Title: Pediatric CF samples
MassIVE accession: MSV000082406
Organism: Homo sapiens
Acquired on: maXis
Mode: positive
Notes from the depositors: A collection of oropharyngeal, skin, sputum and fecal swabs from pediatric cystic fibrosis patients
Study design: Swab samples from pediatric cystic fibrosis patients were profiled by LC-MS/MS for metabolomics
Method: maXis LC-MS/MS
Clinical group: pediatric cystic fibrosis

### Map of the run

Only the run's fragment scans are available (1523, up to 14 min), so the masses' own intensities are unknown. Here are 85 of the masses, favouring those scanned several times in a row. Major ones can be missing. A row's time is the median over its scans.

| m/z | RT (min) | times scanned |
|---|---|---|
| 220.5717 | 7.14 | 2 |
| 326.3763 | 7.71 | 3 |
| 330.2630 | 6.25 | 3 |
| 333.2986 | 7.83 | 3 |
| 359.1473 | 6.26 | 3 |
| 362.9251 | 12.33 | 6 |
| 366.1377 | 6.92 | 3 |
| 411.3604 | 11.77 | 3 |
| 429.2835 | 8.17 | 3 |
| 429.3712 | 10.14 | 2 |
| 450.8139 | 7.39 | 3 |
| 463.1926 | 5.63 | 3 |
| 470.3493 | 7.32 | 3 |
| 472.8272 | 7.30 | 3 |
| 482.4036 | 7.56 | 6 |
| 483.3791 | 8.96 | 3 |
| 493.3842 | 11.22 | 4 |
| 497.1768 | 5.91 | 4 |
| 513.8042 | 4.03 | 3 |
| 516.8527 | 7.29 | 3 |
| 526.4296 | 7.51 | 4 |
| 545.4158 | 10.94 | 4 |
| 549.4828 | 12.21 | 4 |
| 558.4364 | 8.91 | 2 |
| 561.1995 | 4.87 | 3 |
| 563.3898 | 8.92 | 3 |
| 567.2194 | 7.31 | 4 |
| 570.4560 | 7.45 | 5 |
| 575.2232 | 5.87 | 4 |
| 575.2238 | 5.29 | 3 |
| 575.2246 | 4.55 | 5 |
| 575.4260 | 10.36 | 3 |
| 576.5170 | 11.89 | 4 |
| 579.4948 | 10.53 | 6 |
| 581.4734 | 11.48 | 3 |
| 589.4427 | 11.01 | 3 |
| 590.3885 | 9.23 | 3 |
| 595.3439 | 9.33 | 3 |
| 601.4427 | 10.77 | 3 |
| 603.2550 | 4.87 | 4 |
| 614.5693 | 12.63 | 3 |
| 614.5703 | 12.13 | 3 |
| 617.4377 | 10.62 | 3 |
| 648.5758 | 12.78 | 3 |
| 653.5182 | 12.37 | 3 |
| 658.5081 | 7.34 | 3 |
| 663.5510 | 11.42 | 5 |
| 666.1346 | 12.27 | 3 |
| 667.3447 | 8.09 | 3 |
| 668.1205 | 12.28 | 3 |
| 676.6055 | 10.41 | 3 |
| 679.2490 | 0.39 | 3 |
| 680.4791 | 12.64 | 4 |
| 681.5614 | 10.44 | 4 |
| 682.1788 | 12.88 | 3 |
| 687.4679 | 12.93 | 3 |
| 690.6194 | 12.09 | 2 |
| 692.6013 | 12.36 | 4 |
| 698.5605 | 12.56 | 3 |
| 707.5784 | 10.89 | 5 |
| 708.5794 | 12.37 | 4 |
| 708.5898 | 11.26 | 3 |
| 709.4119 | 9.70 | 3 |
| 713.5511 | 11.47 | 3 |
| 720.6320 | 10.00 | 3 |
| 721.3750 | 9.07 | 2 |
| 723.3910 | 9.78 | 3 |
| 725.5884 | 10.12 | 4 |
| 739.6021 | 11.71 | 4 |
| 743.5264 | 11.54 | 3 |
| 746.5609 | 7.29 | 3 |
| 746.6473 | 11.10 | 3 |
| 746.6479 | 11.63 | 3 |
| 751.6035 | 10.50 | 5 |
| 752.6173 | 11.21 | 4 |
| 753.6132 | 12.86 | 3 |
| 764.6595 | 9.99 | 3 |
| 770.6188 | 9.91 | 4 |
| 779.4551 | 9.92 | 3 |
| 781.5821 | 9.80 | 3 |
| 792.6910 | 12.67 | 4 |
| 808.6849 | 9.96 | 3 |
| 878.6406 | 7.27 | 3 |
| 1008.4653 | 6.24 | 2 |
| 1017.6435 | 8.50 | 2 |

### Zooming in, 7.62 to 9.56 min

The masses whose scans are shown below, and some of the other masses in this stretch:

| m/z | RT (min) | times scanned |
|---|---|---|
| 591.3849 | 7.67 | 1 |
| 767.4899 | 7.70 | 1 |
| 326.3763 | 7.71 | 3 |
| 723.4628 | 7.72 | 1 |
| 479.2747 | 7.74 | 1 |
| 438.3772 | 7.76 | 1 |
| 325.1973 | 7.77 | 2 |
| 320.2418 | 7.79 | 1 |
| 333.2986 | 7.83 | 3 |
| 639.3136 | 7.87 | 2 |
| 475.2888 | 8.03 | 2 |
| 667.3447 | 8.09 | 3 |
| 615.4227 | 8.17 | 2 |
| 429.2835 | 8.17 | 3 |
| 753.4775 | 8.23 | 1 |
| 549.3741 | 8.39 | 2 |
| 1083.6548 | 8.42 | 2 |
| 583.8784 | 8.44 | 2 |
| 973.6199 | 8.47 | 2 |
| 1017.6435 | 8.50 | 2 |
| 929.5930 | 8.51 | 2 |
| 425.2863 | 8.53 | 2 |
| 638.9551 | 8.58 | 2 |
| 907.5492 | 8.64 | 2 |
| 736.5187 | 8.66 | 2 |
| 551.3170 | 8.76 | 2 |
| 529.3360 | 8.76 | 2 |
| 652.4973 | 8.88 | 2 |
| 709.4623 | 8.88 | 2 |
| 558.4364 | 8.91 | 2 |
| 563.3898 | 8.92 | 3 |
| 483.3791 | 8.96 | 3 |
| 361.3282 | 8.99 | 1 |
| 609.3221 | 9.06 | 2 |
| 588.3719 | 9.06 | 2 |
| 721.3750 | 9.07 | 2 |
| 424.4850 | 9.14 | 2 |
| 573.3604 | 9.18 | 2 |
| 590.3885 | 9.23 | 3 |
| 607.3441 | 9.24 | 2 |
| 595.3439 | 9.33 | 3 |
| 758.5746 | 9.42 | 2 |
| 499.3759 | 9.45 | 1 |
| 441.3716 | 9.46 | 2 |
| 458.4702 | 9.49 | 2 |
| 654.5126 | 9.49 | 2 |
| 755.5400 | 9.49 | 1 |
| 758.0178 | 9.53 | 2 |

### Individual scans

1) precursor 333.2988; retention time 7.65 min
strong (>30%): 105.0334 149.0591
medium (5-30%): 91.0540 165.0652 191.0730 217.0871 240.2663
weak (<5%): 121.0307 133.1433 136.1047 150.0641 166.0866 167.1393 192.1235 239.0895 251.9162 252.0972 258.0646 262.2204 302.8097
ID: Tentative composition C19H41O4+. This scan alone may not settle the call.

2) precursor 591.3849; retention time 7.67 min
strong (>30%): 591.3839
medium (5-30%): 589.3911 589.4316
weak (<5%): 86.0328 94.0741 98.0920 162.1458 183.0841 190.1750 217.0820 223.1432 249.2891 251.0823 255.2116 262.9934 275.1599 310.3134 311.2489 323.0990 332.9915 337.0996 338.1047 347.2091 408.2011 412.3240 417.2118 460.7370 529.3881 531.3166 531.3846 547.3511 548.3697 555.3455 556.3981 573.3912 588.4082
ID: Tentative composition C29H60KO9+. This ion alone may not settle the call.

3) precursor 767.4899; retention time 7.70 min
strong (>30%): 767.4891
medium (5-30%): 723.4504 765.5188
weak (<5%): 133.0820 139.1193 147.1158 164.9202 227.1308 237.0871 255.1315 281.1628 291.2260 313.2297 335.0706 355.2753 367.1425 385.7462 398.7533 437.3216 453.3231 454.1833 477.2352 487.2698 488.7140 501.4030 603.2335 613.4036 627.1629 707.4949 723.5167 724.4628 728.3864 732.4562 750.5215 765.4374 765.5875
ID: Tentative composition C37H76KO13+. This ion alone may not settle the call.

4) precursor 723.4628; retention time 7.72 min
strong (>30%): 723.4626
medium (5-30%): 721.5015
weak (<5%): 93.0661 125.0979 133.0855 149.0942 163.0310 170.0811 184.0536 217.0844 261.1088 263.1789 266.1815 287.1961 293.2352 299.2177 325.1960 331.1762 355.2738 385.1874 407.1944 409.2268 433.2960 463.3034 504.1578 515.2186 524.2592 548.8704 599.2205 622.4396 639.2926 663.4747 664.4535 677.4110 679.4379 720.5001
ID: Small ions: 170.0811 C8H12NO3+, 133.0855 C6H13O3+. Formula: undetermined. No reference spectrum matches.

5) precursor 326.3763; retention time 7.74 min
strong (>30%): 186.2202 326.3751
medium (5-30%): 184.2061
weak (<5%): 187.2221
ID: Formula candidates: C22H48N+, score 0.64. Under C22H48N+: assigned product ions: 186.2202 C12H28N+, 184.2061 C12H26N+. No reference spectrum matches.

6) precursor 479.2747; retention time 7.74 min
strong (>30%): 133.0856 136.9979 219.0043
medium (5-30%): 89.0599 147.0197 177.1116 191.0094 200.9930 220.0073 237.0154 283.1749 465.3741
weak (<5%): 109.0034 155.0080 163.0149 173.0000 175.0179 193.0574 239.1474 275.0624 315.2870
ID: Small ions: 133.0856 C6H13O3+, 89.0599 C4H9O2+. Formula: undetermined. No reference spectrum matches.

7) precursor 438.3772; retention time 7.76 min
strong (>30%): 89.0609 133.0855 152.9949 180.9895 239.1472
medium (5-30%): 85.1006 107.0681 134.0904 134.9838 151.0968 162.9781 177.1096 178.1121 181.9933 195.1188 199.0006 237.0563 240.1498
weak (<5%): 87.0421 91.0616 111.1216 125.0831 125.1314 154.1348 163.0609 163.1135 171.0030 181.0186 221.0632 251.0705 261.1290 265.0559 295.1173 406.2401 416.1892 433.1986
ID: Tentative composition C23H52NO6+. This scan alone may not settle the call.

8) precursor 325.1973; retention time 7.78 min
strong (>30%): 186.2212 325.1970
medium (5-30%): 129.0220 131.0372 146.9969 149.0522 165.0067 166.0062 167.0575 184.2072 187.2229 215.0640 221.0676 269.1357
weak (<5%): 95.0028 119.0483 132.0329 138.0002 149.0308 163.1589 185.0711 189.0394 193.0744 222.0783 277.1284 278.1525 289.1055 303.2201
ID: Tentative composition C16H30NaO5+. This ion alone may not settle the call. Some main peaks are unassigned, so the spectrum may be mixed.

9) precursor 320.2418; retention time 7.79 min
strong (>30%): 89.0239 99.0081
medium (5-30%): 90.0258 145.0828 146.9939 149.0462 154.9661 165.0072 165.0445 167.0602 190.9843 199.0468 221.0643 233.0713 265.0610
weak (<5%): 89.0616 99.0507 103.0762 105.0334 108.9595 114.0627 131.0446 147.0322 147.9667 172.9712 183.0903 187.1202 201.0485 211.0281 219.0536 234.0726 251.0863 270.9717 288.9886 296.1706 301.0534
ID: Tentative composition C16H34NO5+. Confidence 0.54.
Fragment ions: 105.0334 C7H5O+; 99.0081 C4H3O3+; 89.0239 C3H5O3+

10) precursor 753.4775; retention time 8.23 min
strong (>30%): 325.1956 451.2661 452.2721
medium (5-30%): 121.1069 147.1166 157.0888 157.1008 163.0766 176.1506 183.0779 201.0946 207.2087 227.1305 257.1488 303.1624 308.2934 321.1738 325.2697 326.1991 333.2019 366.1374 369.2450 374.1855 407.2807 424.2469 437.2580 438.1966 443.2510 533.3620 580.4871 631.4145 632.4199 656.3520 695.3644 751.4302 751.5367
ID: Small ions: 157.1008 C12H13+, 147.1166 C11H15+. Formula: undetermined. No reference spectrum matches.

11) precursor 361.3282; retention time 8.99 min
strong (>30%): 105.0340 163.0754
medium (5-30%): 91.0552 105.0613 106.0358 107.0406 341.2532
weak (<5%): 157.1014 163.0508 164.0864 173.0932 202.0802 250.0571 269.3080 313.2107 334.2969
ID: Formula candidates: C21H45O4+, score 0.18. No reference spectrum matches.

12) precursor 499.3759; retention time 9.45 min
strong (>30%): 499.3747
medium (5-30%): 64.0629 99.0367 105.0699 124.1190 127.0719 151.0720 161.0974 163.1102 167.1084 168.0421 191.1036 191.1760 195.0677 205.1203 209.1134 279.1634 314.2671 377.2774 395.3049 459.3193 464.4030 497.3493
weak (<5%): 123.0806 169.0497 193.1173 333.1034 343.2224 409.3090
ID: Tentative composition C30H52NaO4+. This scan alone may not settle the call.

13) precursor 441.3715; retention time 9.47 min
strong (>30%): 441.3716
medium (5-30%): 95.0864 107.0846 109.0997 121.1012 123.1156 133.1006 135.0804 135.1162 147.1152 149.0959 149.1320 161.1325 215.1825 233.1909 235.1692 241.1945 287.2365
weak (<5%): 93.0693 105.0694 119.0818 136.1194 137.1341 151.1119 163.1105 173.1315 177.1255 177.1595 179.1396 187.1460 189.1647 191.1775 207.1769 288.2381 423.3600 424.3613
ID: Tentatively 11-oxo-alpha-amyrin, CC1CCC2(C)CCC3(C)C(=CC(=O)C4C5(C)CCC(O)C(C)(C)C5CCC43C)C2C1C or a related isomer (C30H48O2, [M+H]+). Confidence 0.60.
Structure candidates for C30H48O2 [M+H]+, most likely first: 23% 11-oxo-alpha-amyrin, CC1CCC2(C)CCC3(C)C(=CC(=O)C4C5(C)CCC(O)C(C)(C)C5CCC43C)C2C1C; 14% 11-oxo-beta-amyrin, CC1(C)CCC2(C)CCC3(C)C(=CC(=O)C4C5(C)CCC(O)C(C)(C)C5CCC43C)C2C1; 63% not listed
Fragment ions: 441.3716 C30H49O2+ precursor; 423.3600 C30H47O+ loss of H2O; 287.2365 C20H31O+; 241.1945 C18H25+; 235.1692 C15H23O2+; 173.1315 C13H17+; 163.1105 C11H15O+; 161.1325 C12H17+; 151.1119 C10H15O+; 149.1320 C11H17+; 149.0959 C10H13O+; 135.1162 C10H15+; 135.0804 C9H11O+; 133.1006 C10H13+; 123.1156 C9H15+; 121.1012 C9H13+; 107.0846 C8H11+; 105.0694 C8H9+; 93.0693 C7H9+

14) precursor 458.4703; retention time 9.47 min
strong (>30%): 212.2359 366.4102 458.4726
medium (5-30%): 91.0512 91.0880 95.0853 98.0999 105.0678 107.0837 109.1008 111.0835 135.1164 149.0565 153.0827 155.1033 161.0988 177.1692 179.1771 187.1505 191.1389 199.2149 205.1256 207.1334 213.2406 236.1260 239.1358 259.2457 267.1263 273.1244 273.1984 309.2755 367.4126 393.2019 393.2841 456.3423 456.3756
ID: The ion is C32H60N+. Confidence 0.95.
Fragment ions: 458.4726 C32H60N+ precursor; 366.4102 C25H52N+ loss of C7H8; 212.2359 C14H30N+; 135.1164 C10H15+; 109.1008 C8H13+; 95.0853 C7H11+

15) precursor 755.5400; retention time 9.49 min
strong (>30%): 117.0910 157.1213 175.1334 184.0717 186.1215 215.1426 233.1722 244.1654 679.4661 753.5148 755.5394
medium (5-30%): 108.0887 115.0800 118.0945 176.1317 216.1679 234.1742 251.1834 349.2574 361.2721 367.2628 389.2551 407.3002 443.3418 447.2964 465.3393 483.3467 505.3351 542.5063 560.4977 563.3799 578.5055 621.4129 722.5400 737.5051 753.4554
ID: Tentative composition C42H77NO8P+. What was isolated is the M+1 isotope of that ion. Confidence 0.52.

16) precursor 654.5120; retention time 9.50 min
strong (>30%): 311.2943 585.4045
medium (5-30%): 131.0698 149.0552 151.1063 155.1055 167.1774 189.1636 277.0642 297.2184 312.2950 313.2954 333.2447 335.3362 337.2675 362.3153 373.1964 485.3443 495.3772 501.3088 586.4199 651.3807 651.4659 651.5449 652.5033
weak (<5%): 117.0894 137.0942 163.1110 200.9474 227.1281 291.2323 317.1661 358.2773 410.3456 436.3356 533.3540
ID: Tentative composition C34H72NO10+. Confidence 0.57.
Structure candidates for C34H68O10 [M+NH4]+, most likely first: 38% CCCCCCCCCCCCCCCCCC(=O)OCCOCCOCCOCCOCCOCCOCCOCCO; 62% not listed
Fragment ions: 311.2943 C20H39O2+; 291.2323 C19H31O2+; 227.1281 C12H19O4+; 189.1636 C14H21+; 163.1110 C11H15O+; 155.1055 C9H15O2+; 131.0698 C6H11O3+

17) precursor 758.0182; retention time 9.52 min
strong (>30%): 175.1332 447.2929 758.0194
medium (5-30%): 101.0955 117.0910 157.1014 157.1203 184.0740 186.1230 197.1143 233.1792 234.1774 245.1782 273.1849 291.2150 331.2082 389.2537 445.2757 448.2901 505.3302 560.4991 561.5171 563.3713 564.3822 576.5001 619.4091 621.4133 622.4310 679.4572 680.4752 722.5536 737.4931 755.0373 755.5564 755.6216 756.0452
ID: Small ions: 157.1014 C12H13+, 117.0910 C6H13O2+. Formula: undetermined. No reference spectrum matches.

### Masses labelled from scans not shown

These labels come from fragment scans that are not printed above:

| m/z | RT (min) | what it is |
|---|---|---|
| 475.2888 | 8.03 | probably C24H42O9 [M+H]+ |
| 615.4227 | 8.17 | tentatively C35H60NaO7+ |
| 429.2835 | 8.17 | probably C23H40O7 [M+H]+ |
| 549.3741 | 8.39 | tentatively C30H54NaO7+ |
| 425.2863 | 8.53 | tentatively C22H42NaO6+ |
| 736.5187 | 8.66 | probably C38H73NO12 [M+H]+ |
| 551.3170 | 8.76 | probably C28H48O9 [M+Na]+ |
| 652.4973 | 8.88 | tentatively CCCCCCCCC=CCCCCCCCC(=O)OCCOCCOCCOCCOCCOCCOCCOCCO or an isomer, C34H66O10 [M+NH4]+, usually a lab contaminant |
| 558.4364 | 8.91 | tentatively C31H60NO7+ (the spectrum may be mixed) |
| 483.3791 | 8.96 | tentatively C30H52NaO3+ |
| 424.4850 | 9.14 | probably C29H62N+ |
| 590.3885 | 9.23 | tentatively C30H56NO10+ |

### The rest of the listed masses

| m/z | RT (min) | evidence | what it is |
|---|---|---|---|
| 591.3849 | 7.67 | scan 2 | tentatively C29H60KO9+, in a PEG-type series, so probably a contaminant |
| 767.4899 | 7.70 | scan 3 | tentatively C37H76KO13+, in a PEG-type series, so probably a contaminant |
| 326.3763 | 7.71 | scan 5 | no label |
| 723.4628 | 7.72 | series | probably a PEG-type polymer or detergent, in a series 44.026 Da apart in neutral mass |
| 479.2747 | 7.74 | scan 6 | no label |
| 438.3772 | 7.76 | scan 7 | tentatively C23H52NO6+ |
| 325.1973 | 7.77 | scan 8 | tentatively C16H30NaO5+ (the spectrum may be mixed) |
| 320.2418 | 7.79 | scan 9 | tentatively C16H34NO5+ |
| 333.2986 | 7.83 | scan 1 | tentatively C19H41O4+ |
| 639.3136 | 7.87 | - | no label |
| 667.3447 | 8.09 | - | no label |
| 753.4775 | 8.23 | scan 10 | no label |
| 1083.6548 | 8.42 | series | probably a PEG-type polymer or detergent, in a series 44.026 Da apart in neutral mass |
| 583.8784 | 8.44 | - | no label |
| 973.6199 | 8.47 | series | probably a PEG-type polymer or detergent, in a series 44.026 Da apart in neutral mass |
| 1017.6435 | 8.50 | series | probably a PEG-type polymer or detergent, in a series 44.026 Da apart in neutral mass |
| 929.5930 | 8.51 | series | probably a PEG-type polymer or detergent, in a series 44.026 Da apart in neutral mass |
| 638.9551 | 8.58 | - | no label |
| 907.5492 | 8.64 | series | probably a PEG-type polymer or detergent, in a series 44.026 Da apart in neutral mass |
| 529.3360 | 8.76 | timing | probably [M+H]+ of the molecule that gives 551.3170 (C28H48O9) |
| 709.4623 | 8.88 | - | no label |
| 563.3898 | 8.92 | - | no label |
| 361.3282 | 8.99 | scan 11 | no label |
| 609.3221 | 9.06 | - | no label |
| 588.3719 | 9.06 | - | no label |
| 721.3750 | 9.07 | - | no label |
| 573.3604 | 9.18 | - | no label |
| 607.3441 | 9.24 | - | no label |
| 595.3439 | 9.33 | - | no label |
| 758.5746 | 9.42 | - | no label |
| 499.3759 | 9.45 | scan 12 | tentatively C30H52NaO4+ |
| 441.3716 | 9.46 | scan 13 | tentatively 11-oxo-alpha-amyrin or an isomer, C30H48O2 [M+H]+ |
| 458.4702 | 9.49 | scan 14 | C32H60N+ |
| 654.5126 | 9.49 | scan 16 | tentatively C34H72NO10+ |
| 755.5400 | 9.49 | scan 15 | perhaps an isotope peak of C42H77NO8P+ |
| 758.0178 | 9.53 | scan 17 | no label |

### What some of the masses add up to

- At 8.76 min, 2 masses probably come from one molecule, C28H48O9: 551.3170 [M+Na]+ and 529.3360 [M+H]+.